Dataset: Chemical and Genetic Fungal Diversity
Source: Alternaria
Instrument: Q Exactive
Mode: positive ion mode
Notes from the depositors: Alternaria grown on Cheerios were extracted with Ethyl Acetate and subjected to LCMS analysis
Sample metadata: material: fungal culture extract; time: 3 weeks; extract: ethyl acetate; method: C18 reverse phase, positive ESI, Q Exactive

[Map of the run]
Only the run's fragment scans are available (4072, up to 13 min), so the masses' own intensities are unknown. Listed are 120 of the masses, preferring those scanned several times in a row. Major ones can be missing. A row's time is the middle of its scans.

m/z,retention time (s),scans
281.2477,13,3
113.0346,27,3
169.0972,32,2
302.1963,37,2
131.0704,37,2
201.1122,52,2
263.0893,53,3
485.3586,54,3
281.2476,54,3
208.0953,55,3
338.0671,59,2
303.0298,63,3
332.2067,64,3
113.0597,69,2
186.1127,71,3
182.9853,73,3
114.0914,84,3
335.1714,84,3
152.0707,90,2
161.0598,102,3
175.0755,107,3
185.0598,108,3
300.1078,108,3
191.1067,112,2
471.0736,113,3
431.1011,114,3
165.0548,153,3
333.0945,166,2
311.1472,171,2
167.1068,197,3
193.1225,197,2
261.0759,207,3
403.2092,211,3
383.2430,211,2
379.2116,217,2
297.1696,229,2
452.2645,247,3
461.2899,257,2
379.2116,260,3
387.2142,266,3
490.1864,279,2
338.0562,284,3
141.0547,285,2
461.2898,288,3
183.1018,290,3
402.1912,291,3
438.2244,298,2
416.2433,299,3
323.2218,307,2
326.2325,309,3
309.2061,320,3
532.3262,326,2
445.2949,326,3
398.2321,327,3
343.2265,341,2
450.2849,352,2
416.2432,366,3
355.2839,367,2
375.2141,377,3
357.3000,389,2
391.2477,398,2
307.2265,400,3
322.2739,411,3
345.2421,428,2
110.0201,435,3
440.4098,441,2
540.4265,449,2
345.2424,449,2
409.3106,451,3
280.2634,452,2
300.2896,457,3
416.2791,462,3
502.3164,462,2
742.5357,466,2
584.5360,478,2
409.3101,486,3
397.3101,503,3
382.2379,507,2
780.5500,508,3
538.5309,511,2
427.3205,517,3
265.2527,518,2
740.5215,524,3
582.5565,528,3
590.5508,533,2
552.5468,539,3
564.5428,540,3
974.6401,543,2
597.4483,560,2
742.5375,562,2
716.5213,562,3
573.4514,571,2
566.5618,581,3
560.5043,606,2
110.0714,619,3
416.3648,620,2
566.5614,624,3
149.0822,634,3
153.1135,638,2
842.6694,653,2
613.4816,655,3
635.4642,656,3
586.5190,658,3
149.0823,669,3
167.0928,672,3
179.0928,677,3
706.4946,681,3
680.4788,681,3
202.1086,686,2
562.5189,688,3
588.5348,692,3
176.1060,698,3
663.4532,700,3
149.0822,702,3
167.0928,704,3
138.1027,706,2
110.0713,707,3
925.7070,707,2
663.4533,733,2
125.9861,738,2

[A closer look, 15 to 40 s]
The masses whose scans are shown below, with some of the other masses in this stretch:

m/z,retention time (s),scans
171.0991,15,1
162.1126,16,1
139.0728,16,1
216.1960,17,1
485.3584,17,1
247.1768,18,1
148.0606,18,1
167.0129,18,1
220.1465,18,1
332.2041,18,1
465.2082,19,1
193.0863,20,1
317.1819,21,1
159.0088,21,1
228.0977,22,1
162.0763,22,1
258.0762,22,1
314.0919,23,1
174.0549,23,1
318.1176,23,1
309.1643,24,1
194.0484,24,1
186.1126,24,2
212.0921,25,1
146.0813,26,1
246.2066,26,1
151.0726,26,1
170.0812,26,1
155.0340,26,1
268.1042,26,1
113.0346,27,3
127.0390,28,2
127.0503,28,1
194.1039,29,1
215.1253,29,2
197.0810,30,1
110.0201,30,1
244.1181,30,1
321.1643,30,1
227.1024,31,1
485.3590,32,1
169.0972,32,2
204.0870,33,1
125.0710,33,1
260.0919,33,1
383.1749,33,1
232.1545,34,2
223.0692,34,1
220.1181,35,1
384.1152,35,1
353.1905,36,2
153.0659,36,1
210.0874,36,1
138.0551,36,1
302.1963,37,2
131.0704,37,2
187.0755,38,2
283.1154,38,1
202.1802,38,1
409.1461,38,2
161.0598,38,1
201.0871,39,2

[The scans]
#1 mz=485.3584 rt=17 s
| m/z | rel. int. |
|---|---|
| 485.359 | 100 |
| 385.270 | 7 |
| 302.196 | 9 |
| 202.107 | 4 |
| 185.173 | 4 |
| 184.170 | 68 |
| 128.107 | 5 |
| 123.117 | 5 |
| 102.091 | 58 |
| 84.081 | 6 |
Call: Likely formula C26H48N2O6 ([M+H]+, ion C26H49N2O6+). Likely class: Piperidines.
Ranked candidates for C26H48N2O6 [M+H]+: CC1(C)CC(OC(=O)CCC(=O)OC2CC(C)(C)N(CCO)C(C)(C)C2)CC(C)(C)N1CCO 49%; CCON1C(C)(C)CC(OC(=O)CCC(=O)OC2CC(C)(C)N(OCC)C(C)(C)C2)CC1(C)C 5%; none of these 46%
Peak formulas, by exact mass: m/z 485.359 C26H49N2O6+ (precursor); m/z 385.270 C20H37N2O5+ (C6H12O lost); m/z 302.196 C15H28NO5+ (C11H21NO lost); m/z 202.107 C9H16NO4+; m/z 184.170 C11H22NO+; m/z 128.107 C7H14NO+; m/z 123.117 C9H15+; m/z 102.091 C5H12NO+; m/z 84.081 C5H10N+

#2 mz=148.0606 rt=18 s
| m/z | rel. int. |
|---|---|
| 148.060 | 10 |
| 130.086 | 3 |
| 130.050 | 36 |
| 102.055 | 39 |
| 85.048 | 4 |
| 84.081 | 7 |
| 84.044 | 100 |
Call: [M+H]+, C5H9NO4, NC(CCC(=O)O)C(=O)O, glutamic acid [level 2]. Compound class: Carboxylic acids and derivatives.
Peak formulas, by exact mass: m/z 148.060 C5H10NO4+ (precursor); m/z 130.050 C5H8NO3+ (H2O lost); m/z 102.055 C4H8NO2+ (CH2O2 lost); m/z 84.044 C4H6NO+ (CH2O2 + H2O lost)

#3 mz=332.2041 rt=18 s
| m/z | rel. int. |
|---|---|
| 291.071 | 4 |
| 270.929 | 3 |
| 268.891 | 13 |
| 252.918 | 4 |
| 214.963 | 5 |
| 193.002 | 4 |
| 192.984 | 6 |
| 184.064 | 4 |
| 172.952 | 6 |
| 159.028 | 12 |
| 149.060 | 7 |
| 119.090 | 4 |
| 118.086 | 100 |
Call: Ion formula probably C14H31NNaO6+. Another ion of the same compound would help confirm this.
Peak formulas, by exact mass: m/z 149.060 C9H9O2+; m/z 118.086 C5H12NO2+

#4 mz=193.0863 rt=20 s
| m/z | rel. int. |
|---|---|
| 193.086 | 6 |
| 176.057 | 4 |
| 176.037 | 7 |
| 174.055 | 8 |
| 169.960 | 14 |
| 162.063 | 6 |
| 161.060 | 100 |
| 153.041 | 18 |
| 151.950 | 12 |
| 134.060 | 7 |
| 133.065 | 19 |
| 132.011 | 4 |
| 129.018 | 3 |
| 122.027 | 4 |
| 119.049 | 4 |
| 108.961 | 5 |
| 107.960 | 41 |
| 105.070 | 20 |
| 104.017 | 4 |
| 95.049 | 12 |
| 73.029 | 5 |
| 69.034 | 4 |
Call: Ion formula C11H13O3+; adduct and structure open.
Peak formulas, by exact mass: m/z 193.086 C11H13O3+ (precursor); m/z 161.060 C10H9O2+ (CH4O lost); m/z 133.065 C9H9O+ (C2H4O2 lost); m/z 105.070 C8H9+ (C3H4O3 lost); m/z 95.049 C6H7O+ (C5H6O2 lost); m/z 73.029 C3H5O2+ (C8H8O lost); m/z 69.034 C4H5O+ (C7H8O2 lost)

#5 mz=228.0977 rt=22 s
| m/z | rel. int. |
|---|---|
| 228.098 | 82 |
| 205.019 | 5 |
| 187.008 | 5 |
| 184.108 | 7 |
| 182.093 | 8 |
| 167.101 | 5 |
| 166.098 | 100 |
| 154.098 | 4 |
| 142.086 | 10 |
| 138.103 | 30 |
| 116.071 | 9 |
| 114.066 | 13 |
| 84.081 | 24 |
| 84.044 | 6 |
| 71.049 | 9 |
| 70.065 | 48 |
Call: Likely formula C9H13N3O4 ([M+H]+, ion C9H14N3O4+).
Peak formulas, by exact mass: m/z 228.098 C9H14N3O4+ (precursor); m/z 184.108 C8H14N3O2+ (CO2 lost); m/z 182.093 C8H12N3O2+ (CH2O2 lost); m/z 166.098 C8H12N3O+ (CH2O3 lost); m/z 154.098 C7H12N3O+ (C2H2O3 lost); m/z 142.086 C7H12NO2+ (C2H2N2O2 lost); m/z 138.103 C7H12N3+ (C2H2O4 lost); m/z 116.071 C5H10NO2+ (C4H4N2O2 lost); m/z 114.066 C4H8N3O+ (C5H6O3 lost); m/z 84.081 C5H10N+ (C4H4N2O4 lost); m/z 84.044 C4H6NO+ (C5H8N2O3 lost); m/z 71.049 C4H7O+ (C5H7N3O3 lost); m/z 70.065 C4H8N+ (C5H6N2O4 lost)

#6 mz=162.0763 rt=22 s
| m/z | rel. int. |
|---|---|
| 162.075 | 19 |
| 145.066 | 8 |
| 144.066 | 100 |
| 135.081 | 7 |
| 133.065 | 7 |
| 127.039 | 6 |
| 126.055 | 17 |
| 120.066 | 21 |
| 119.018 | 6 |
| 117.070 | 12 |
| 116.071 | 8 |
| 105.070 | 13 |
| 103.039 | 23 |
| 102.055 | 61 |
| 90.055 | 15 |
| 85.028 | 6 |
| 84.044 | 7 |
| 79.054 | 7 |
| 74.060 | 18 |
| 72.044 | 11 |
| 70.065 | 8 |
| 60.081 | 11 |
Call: Likely formula C6H11NO4 ([M+H]+, ion C6H12NO4+).
Peak formulas, by exact mass: m/z 162.075 C6H12NO4+ (precursor); m/z 144.066 C6H10NO3+ (H2O lost); m/z 127.039 C6H7O3+ (H2O + NH3 lost); m/z 126.055 C6H8NO2+ (2 H2O lost); m/z 120.066 C4H10NO3+ (C2H2O lost); m/z 116.071 C5H10NO2+ (CH2O2 lost); m/z 103.039 C4H7O3+ (C2H5NO lost); m/z 102.055 C4H8NO2+ (C2H4O2 lost); m/z 90.055 C3H8NO2+ (C3H4O2 lost); m/z 85.028 C4H5O2+ (C2H7NO2 lost); m/z 84.044 C4H6NO+ (C2H6O3 lost); m/z 74.060 C3H8NO+ (C3H4O3 lost); m/z 72.044 C3H6NO+ (C3H6O3 lost); m/z 70.065 C4H8N+ (C2H4O4 lost); m/z 60.081 C3H10N+ (C3H2O4 lost)

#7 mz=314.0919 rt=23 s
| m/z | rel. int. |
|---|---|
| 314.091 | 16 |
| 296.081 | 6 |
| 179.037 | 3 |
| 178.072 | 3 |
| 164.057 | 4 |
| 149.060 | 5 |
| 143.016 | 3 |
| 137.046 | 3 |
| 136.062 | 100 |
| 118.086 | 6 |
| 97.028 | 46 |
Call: [M+H]+ of C11H15N5O4S. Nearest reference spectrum 5'-Deoxy-5'-(methylsulfinyl)adenosine, CS(=O)CC1OC(n2cnc3c(N)ncnc32)C(O)C1O; the fit is partial, so an isomer is as likely. (Nucleosides, nucleotides, and analogues > 5'-deoxyribonucleosides).
Peak formulas, by exact mass: m/z 314.091 C11H16N5O4S+ (precursor); m/z 178.072 C7H8N5O+ (C4H8O3S lost); m/z 164.057 C6H6N5O+ (C5H10O3S lost); m/z 143.016 C6H7O2S+ (C5H9N5O2 lost); m/z 136.062 C5H6N5+ (C6H10O4S lost); m/z 97.028 C5H5O2+

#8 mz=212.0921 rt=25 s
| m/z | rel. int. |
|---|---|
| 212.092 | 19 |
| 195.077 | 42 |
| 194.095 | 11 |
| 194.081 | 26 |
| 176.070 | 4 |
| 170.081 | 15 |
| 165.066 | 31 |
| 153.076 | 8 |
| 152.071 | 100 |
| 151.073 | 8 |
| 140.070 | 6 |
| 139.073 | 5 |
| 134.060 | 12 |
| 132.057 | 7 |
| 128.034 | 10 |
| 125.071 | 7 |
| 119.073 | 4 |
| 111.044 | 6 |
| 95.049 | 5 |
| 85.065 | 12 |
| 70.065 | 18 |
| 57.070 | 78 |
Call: Ion formula C10H14NO4+; adduct and structure open.
Peak formulas, by exact mass: m/z 212.092 C10H14NO4+ (precursor); m/z 194.081 C10H12NO3+ (H2O lost); m/z 170.081 C8H12NO3+ (C2H2O lost); m/z 152.071 C8H10NO2+ (C2H4O2 lost); m/z 140.070 C7H10NO2+ (C3H4O2 lost); m/z 134.060 C8H8NO+ (C2H6O3 lost); m/z 128.034 C5H6NO3+ (C5H8O lost); m/z 111.044 C6H7O2+ (C4H7NO2 lost); m/z 95.049 C6H7O+ (C4H7NO3 lost); m/z 85.065 C5H9O+ (C5H5NO3 lost); m/z 70.065 C4H8N+ (C6H6O4 lost); m/z 57.070 C4H9+ (C6H5NO4 lost)

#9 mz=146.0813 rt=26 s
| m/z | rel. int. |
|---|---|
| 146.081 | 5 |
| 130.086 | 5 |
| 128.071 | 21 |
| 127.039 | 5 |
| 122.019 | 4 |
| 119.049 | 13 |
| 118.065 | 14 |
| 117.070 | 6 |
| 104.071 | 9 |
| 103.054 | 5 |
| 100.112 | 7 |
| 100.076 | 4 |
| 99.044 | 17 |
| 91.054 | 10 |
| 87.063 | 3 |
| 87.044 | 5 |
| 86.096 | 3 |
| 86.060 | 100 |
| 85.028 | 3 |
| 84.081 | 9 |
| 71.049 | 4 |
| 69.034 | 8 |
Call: Likely formula C6H11NO3 ([M+H]+, ion C6H12NO3+).
Ranked candidates for C6H11NO3 [M+H]+: 4-acetamidobutanoate, CC(=O)NCCCC(=O)O 28%; none of these 72%
Peak formulas, by exact mass: m/z 146.081 C6H12NO3+ (precursor); m/z 128.071 C6H10NO2+ (H2O lost); m/z 104.071 C4H10NO2+ (C2H2O lost); m/z 99.044 C5H7O2+ (CH5NO lost); m/z 87.044 C4H7O2+ (C2H5NO lost); m/z 86.060 C4H8NO+ (C2H4O2 lost); m/z 84.081 C5H10N+ (CH2O3 lost); m/z 71.049 C4H7O+ (C2H5NO2 lost); m/z 69.034 C4H5O+ (C2H7NO2 lost)

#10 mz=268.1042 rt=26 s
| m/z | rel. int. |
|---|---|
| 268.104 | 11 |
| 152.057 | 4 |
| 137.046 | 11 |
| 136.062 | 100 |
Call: Best structure, with high confidence: Adenosine, Nc1ncnc2c1ncn2C1OC(CO)C(O)C1O (C10H13N5O4, [M+H]+). Likely class: Purine nucleosides.
Ranked candidates for C10H13N5O4 [M+H]+: Adenosine, Nc1ncnc2c1ncn2C1OC(CO)C(O)C1O 92%; none of these 8%
Peak formulas, by exact mass: m/z 268.104 C10H14N5O4+ (precursor); m/z 137.046 C5H5N4O+ (C5H9NO3 lost); m/z 136.062 C5H6N5+ protonated adenine

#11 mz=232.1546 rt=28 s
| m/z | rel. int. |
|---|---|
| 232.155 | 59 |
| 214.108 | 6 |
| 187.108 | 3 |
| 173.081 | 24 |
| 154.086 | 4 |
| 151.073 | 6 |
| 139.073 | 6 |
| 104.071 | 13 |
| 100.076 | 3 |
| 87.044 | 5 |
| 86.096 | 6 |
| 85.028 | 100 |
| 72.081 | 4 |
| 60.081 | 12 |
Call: Lipid: CAR 4:0 (C11H21NO4, [M+H]+).
Peak formulas, by exact mass: m/z 232.155 C11H22NO4+ (precursor); m/z 173.081 C8H13O4+ (C3H9N lost); m/z 154.086 C8H12NO2+; m/z 104.071 C4H10NO2+ (C7H12O2 lost); m/z 87.044 C4H7O2+ (C7H15NO2 lost); m/z 86.096 C5H12N+ (C6H10O4 lost); m/z 85.028 C4H5O2+ (C7H17NO2 lost); m/z 60.081 C3H10N+ (C8H12O4 lost)

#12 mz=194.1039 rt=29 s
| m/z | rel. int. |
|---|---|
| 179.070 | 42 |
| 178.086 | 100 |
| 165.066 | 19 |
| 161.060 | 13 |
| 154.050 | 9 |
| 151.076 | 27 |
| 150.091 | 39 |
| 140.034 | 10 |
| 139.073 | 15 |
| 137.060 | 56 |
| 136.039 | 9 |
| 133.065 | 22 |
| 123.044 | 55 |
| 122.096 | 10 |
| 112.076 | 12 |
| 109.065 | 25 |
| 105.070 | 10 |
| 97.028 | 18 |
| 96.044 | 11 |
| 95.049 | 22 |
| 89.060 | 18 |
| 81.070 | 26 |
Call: Low-mass fragments fit 151.076 C9H11O2+, 150.091 C9H12NO+, 137.060 C8H9O2+, 123.044 C7H7O2+, 122.096 C8H12N+, 89.060 C4H9O2+. No formula scored well. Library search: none.

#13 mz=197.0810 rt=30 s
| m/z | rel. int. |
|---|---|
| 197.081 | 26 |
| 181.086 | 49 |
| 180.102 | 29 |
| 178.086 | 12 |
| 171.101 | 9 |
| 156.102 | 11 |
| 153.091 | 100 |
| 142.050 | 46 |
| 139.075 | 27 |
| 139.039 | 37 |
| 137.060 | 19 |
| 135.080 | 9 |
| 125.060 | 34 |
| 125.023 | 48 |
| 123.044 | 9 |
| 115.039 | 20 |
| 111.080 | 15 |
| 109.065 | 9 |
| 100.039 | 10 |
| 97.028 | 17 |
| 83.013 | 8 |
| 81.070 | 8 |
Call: Ion formula C10H13O4+; adduct and structure open.
Peak formulas, by exact mass: m/z 197.081 C10H13O4+ (precursor); m/z 153.091 C9H13O2+ (CO2 lost); m/z 139.075 C8H11O2+ (C2H2O2 lost); m/z 139.039 C7H7O3+ (C3H6O lost); m/z 137.060 C8H9O2+ (C2H4O2 lost); m/z 135.080 C9H11O+ (CH2O3 lost); m/z 125.060 C7H9O2+ (C3H4O2 lost); m/z 125.023 C6H5O3+ (C4H8O lost); m/z 123.044 C7H7O2+ (C3H6O2 lost); m/z 115.039 C5H7O3+ (C5H6O lost); m/z 111.080 C7H11O+ (C3H2O3 lost); m/z 109.065 C7H9O+ (C3H4O3 lost); m/z 97.028 C5H5O2+ (C5H8O2 lost); m/z 83.013 C4H3O2+ (C6H10O2 lost); m/z 81.070 C6H9+ (C4H4O4 lost)

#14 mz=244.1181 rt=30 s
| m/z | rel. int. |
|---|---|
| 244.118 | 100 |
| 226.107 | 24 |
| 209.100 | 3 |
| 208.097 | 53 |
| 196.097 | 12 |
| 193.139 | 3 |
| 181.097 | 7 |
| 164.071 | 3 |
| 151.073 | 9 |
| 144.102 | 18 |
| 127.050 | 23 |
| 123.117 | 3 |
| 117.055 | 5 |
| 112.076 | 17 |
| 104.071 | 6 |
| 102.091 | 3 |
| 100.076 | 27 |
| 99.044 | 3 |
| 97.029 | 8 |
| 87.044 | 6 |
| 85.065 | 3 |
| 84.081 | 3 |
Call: Ion formula probably C11H18NO5+. Another ion of the same compound would help confirm this.
Peak formulas, by exact mass: m/z 244.118 C11H18NO5+ (precursor); m/z 226.107 C11H16NO4+ (H2O lost); m/z 208.097 C11H14NO3+ (2 H2O lost); m/z 196.097 C10H14NO3+ (CH4O2 lost); m/z 164.071 C9H10NO2+; m/z 144.102 C7H14NO2+ (C4H4O3 lost); m/z 123.117 C9H15+ (C2H3NO5 lost); m/z 117.055 C5H9O3+ (C6H9NO2 lost); m/z 112.076 C6H10NO+ (C5H8O4 lost); m/z 104.071 C4H10NO2+ (C7H8O3 lost); m/z 102.091 C5H12NO+ (C6H6O4 lost); m/z 100.076 C5H10NO+ (C6H8O4 lost); m/z 99.044 C5H7O2+ (C6H11NO3 lost); m/z 97.029 C5H5O2+ (C6H13NO3 lost); m/z 87.044 C4H7O2+ (C7H11NO3 lost); m/z 85.065 C5H9O+ (C6H9NO4 lost); m/z 84.081 C5H10N+ (C6H8O5 lost)

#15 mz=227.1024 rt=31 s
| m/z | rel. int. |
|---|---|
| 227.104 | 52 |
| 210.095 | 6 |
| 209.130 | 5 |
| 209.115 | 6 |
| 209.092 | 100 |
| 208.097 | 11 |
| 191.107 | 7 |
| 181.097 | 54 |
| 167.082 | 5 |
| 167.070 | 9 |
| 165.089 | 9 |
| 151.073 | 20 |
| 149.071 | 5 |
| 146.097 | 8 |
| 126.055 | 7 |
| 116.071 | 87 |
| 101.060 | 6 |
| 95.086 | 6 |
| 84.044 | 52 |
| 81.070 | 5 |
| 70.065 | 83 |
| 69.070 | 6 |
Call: Formula C10H14N2O4, ion [M+H]+. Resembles PyroGlu-Pro (O=C1CCC(C(=O)N2CCCC2C(=O)O)N1) but not peak for peak; possibly an isomer. Class: Organic acids and derivatives / Carboxylic acids and derivatives.
Peak formulas, by exact mass: m/z 227.104 C10H15N2O4+ (precursor); m/z 209.092 C10H13N2O3+ (H2O lost); m/z 181.097 C9H13N2O2+ (CH2O2 lost); m/z 116.071 C5H10NO2+ (C5H5NO2 lost); m/z 84.044 C4H6NO+ (C6H9NO3 lost); m/z 70.065 C4H8N+ (C6H7NO4 lost)

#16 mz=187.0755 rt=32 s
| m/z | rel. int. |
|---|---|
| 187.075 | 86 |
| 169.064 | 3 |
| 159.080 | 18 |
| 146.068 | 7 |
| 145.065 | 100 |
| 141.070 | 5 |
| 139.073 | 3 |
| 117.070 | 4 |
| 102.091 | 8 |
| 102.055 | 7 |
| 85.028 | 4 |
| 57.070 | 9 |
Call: Ion formula C12H11O2+; adduct and structure open.
Peak formulas, by exact mass: m/z 187.075 C12H11O2+ (precursor); m/z 159.080 C11H11O+ (CO lost); m/z 145.065 C10H9O+ (C2H2O lost); m/z 141.070 C11H9+ (CH2O2 lost); m/z 85.028 C4H5O2+ (C8H6 lost)

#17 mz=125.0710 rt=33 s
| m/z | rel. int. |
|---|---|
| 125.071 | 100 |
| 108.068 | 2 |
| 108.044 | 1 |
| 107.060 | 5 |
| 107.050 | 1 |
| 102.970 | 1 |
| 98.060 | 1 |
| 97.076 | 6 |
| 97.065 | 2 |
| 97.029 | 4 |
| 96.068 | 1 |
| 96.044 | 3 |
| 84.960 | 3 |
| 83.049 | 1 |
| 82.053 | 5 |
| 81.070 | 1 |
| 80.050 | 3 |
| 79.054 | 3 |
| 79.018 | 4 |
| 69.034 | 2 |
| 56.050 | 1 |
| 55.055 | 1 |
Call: Ion formula C6H9N2O+; adduct and structure open.
Peak formulas, by exact mass: m/z 125.071 C6H9N2O+ (precursor); m/z 108.068 C6H8N2+•; m/z 108.044 C6H6NO+ (NH3 lost); m/z 107.060 C6H7N2+ (H2O lost); m/z 98.060 C5H8NO+ (HCN lost); m/z 97.076 C5H9N2+ (CO lost); m/z 96.044 C5H6NO+ (CH3N lost); m/z 83.049 C5H7O+ (CH2N2 lost); m/z 80.050 C5H6N+ (CH3NO lost); m/z 79.018 C5H3O+ (CH6N2 lost); m/z 69.034 C4H5O+ (C2H4N2 lost); m/z 56.050 C3H6N+ (C3H3NO lost); m/z 55.055 C4H7+ (C2H2N2O lost)

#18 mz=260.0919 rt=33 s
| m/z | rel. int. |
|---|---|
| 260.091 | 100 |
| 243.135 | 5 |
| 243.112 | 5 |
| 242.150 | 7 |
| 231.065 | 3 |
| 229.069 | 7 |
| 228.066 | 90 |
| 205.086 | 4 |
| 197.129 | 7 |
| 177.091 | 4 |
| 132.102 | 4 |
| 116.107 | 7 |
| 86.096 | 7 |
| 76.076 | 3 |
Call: Ion formula probably C14H14NO4+.
Peak formulas, by exact mass: m/z 260.091 C14H14NO4+ (precursor); m/z 228.066 C13H10NO3+ (CH4O lost); m/z 205.086 C12H13O3+ (C2HNO lost)

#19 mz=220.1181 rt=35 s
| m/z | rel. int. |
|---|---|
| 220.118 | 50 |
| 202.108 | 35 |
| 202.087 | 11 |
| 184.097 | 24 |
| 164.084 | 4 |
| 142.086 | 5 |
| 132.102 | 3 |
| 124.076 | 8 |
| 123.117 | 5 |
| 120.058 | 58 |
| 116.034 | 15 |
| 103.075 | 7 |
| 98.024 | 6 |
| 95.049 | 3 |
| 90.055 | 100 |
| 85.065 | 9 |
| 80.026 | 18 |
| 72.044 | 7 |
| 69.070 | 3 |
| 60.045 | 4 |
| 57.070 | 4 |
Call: C9H17NO5, [M+H]+: pantothenic acid or an isomer (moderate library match). CC(C)(CO)C(O)C(=O)NCCC(=O)O. (Organooxygen compounds).
Peak formulas, by exact mass: m/z 220.118 C9H18NO5+ (precursor); m/z 202.108 C9H16NO4+ (H2O lost); m/z 184.097 C9H14NO3+ (2 H2O lost); m/z 142.086 C7H12NO2+ (C2H6O3 lost); m/z 124.076 C7H10NO+; m/z 116.034 C4H6NO3+ (C5H12O2 lost); m/z 103.075 C5H11O2+ (C4H7NO3 lost); m/z 98.024 C4H4NO2+; m/z 95.049 C6H7O+; m/z 90.055 C3H8NO2+ (C6H10O3 lost); m/z 85.065 C5H9O+ (C4H9NO4 lost); m/z 72.044 C3H6NO+ (C6H12O4 lost); m/z 69.070 C5H9+ (C4H9NO5 lost); m/z 57.070 C4H9+ (C5H9NO5 lost)

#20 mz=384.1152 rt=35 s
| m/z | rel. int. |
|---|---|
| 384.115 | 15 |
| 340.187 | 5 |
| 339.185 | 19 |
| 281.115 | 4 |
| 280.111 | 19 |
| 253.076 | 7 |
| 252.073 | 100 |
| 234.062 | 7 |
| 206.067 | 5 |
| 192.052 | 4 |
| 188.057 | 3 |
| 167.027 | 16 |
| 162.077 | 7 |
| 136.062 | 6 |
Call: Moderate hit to S-N6-succinyladenosine, n1cn(C2OC(CO)C(O)C2O)c2ncnc(NC(CC(=O)O)C(=O)O)c12; C14H17N5O8 as [M+H]+. The formula is firmer than the structure. Compound class: Purine nucleosides.
Peak formulas, by exact mass: m/z 384.115 C14H18N5O8+ (precursor); m/z 252.073 C9H10N5O4+ (C5H8O4 lost); m/z 234.062 C9H8N5O3+ (C5H10O5 lost); m/z 206.067 C8H8N5O2+ (C6H10O6 lost); m/z 192.052 C7H6N5O2+ (C7H12O6 lost); m/z 188.057 C8H6N5O+ (C6H12O7 lost); m/z 162.077 C7H8N5+; m/z 136.062 C5H6N5+

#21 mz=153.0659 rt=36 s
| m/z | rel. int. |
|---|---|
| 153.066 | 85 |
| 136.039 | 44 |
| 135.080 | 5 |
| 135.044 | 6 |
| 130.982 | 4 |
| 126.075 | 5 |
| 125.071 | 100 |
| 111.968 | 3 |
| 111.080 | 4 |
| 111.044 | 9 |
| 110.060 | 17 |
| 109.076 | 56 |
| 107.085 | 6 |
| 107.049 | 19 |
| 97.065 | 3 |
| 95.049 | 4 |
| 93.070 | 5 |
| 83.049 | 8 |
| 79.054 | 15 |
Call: Likely formula C7H8N2O2 ([M+H]+, ion C7H9N2O2+).
Peak formulas, by exact mass: m/z 153.066 C7H9N2O2+ (precursor); m/z 136.039 C7H6NO2+ (NH3 lost); m/z 125.071 C6H9N2O+ (CO lost); m/z 111.044 C6H7O2+ (CH2N2 lost); m/z 110.060 C6H8NO+ (HNCO lost); m/z 109.076 C6H9N2+ (CO2 lost); m/z 83.049 C5H7O+ (C2H2N2O lost); m/z 79.054 C6H7+ (CH2N2O2 lost)

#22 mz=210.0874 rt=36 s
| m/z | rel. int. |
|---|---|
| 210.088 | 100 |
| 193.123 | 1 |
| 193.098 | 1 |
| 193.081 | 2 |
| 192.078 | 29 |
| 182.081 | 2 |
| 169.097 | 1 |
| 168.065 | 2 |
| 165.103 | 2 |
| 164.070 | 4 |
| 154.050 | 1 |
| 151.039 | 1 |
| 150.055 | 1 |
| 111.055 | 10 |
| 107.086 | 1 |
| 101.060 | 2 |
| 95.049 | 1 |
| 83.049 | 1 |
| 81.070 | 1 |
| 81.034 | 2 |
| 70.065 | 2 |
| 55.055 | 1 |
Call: Ion formula C9H12N3O3+; adduct and structure open.
Peak formulas, by exact mass: m/z 210.088 C9H12N3O3+ (precursor); m/z 192.078 C9H10N3O2+ (H2O lost); m/z 168.065 C8H10NO3+ (CH2N2 lost); m/z 111.055 C5H7N2O+ (C4H5NO2 lost); m/z 101.060 C5H9O2+ (C4H3N3O lost); m/z 83.049 C5H7O+ (C4H5N3O2 lost); m/z 81.034 C5H5O+ (C4H7N3O2 lost); m/z 70.065 C4H8N+ (C5H4N2O3 lost); m/z 55.055 C4H7+ (C5H5N3O3 lost)

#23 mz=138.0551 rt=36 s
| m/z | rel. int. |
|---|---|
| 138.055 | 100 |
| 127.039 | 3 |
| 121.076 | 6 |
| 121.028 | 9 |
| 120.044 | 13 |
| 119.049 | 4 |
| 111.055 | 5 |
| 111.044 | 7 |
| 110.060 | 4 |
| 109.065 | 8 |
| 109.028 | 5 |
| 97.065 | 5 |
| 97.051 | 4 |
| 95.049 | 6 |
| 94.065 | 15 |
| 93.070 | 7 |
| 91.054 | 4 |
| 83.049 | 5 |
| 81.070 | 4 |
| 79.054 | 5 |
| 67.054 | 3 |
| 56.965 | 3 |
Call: Ion formula C7H8NO2+; adduct and structure open.
Peak formulas, by exact mass: m/z 138.055 C7H8NO2+ (precursor); m/z 121.028 C7H5O2+ (NH3 lost); m/z 120.044 C7H6NO+ (H2O lost); m/z 111.044 C6H7O2+ (HCN lost); m/z 110.060 C6H8NO+ (CO lost); m/z 109.028 C6H5O2+ (CH3N lost); m/z 95.049 C6H7O+ (HNCO lost); m/z 94.065 C6H8N+ (CO2 lost); m/z 83.049 C5H7O+ (C2HNO lost); m/z 79.054 C6H7+ (CHNO2 lost); m/z 67.054 C5H7+ (C2HNO2 lost)

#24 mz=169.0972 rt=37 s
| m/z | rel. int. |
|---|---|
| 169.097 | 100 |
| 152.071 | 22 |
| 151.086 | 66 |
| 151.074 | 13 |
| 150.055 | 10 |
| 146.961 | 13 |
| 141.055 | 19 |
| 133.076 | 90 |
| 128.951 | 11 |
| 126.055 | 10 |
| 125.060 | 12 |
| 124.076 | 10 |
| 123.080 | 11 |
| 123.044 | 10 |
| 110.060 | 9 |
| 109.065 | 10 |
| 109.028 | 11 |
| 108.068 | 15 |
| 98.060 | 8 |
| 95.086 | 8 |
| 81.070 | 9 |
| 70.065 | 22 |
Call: Ion formula C8H13N2O2+; adduct and structure open.
Peak formulas, by exact mass: m/z 169.097 C8H13N2O2+ (precursor); m/z 152.071 C8H10NO2+ (NH3 lost); m/z 151.086 C8H11N2O+ (H2O lost); m/z 133.076 C8H9N2+ (2 H2O lost); m/z 126.055 C6H8NO2+ (C2H5N lost); m/z 125.060 C7H9O2+ (CH4N2 lost); m/z 124.076 C7H10NO+ (CH3NO lost); m/z 123.044 C7H7O2+ (CH6N2 lost); m/z 110.060 C6H8NO+ (C2H5NO lost); m/z 109.065 C7H9O+ (CH4N2O lost); m/z 109.028 C6H5O2+ (C2H8N2 lost); m/z 108.068 C6H8N2+•; m/z 98.060 C5H8NO+ (C3H5NO lost); m/z 95.086 C7H11+ (CH2N2O2 lost); m/z 81.070 C6H9+ (C2H4N2O2 lost); m/z 70.065 C4H8N+ (C4H5NO2 lost)

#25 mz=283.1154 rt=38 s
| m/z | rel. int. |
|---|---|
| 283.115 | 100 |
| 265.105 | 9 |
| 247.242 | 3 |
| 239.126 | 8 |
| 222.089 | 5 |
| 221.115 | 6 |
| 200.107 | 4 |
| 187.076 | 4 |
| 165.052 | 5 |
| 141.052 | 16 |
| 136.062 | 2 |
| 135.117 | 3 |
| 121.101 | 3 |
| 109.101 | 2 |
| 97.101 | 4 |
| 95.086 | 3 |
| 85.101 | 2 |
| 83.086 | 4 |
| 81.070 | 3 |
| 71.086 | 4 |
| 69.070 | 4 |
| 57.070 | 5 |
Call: Likely formula C12H20O6 ([M+Na]+, ion C12H20NaO6+).
Peak formulas, by exact mass: m/z 283.115 C12H20NaO6+ (precursor); m/z 265.105 C12H18NaO5+ (H2O lost); m/z 239.126 C11H20NaO4+ (CO2 lost); m/z 221.115 C11H18NaO3+ (CH2O3 lost); m/z 187.076 C12H11O2+; m/z 165.052 C7H10NaO3+ (C5H10O3 lost); m/z 141.052 C5H10NaO3+ (C7H10O3 lost); m/z 135.117 C10H15+ (C2H5NaO6 lost); m/z 109.101 C8H13+ (C4H7NaO6 lost); m/z 97.101 C7H13+ (C5H7NaO6 lost); m/z 95.086 C7H11+ (C5H9NaO6 lost); m/z 85.101 C6H13+ (C6H7NaO6 lost); m/z 83.086 C6H11+; m/z 81.070 C6H9+; m/z 71.086 C5H11+; m/z 69.070 C5H9+; m/z 57.070 C4H9+

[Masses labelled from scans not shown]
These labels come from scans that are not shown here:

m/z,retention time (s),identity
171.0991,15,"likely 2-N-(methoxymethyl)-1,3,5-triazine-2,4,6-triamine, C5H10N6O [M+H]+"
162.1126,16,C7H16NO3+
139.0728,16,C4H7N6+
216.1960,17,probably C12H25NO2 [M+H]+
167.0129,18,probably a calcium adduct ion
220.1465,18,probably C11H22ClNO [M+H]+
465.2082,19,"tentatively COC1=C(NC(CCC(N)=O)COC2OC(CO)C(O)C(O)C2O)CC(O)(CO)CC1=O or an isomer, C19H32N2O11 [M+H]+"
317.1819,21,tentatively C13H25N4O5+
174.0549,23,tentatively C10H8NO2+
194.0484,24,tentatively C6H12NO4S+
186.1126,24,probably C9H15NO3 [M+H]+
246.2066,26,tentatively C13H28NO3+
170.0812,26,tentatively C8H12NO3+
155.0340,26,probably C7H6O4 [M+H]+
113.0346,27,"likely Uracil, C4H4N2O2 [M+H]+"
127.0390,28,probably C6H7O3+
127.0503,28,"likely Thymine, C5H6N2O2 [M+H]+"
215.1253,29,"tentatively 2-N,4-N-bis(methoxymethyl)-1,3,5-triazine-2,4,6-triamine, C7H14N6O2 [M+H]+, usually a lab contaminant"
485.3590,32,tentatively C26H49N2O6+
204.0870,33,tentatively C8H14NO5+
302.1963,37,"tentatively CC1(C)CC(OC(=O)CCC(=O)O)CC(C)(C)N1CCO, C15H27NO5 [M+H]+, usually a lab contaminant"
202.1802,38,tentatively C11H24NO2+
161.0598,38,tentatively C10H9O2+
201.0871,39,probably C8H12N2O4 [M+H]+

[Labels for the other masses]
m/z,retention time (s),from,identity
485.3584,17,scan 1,probably C26H48N2O6 [M+H]+
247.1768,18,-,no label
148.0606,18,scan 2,"putatively glutamic acid, C5H9NO4 [M+H]+"
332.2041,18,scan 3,tentatively C14H31NNaO6+
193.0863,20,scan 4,C11H13O3+
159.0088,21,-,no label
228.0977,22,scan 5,probably C9H13N3O4 [M+H]+
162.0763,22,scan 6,probably C6H11NO4 [M+H]+
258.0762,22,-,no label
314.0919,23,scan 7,"tentatively 5'-Deoxy-5'-(methylsulfinyl)adenosine or an isomer, C11H15N5O4S [M+H]+"
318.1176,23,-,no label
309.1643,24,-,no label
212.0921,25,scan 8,C10H14NO4+
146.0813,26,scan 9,probably C6H11NO3 [M+H]+
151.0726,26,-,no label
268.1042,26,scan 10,"Adenosine, C10H13N5O4 [M+H]+"
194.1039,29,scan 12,no label
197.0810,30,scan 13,C10H13O4+
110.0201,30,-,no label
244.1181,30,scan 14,tentatively C11H18NO5+
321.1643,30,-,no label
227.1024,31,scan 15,"tentatively PyroGlu-Pro or an isomer, C10H14N2O4 [M+H]+"
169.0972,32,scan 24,C8H13N2O2+
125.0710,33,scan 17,C6H9N2O+
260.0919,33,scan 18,tentatively C14H14NO4+
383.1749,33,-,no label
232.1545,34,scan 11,"CAR 4:0, C11H21NO4 [M+H]+"
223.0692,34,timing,probably [M+Na]+ of the molecule that gives 201.0871 (C8H12N2O4)
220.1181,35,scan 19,"tentatively pantothenic acid or an isomer, C9H17NO5 [M+H]+"
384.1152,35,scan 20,"tentatively S-N6-succinyladenosine or an isomer, C14H17N5O8 [M+H]+"
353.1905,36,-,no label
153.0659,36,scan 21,probably C7H8N2O2 [M+H]+
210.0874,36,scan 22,C9H12N3O3+
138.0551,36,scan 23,C7H8NO2+
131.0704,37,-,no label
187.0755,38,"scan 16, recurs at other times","C12H11O2+ (perhaps background, or a peak's tail)"
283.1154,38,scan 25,probably C12H20O6 [M+Na]+
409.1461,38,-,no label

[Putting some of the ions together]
- At 39 s, 2 masses probably come from one molecule, C8H12N2O4: 201.0871 [M+H]+ and 223.0692 [M+Na]+.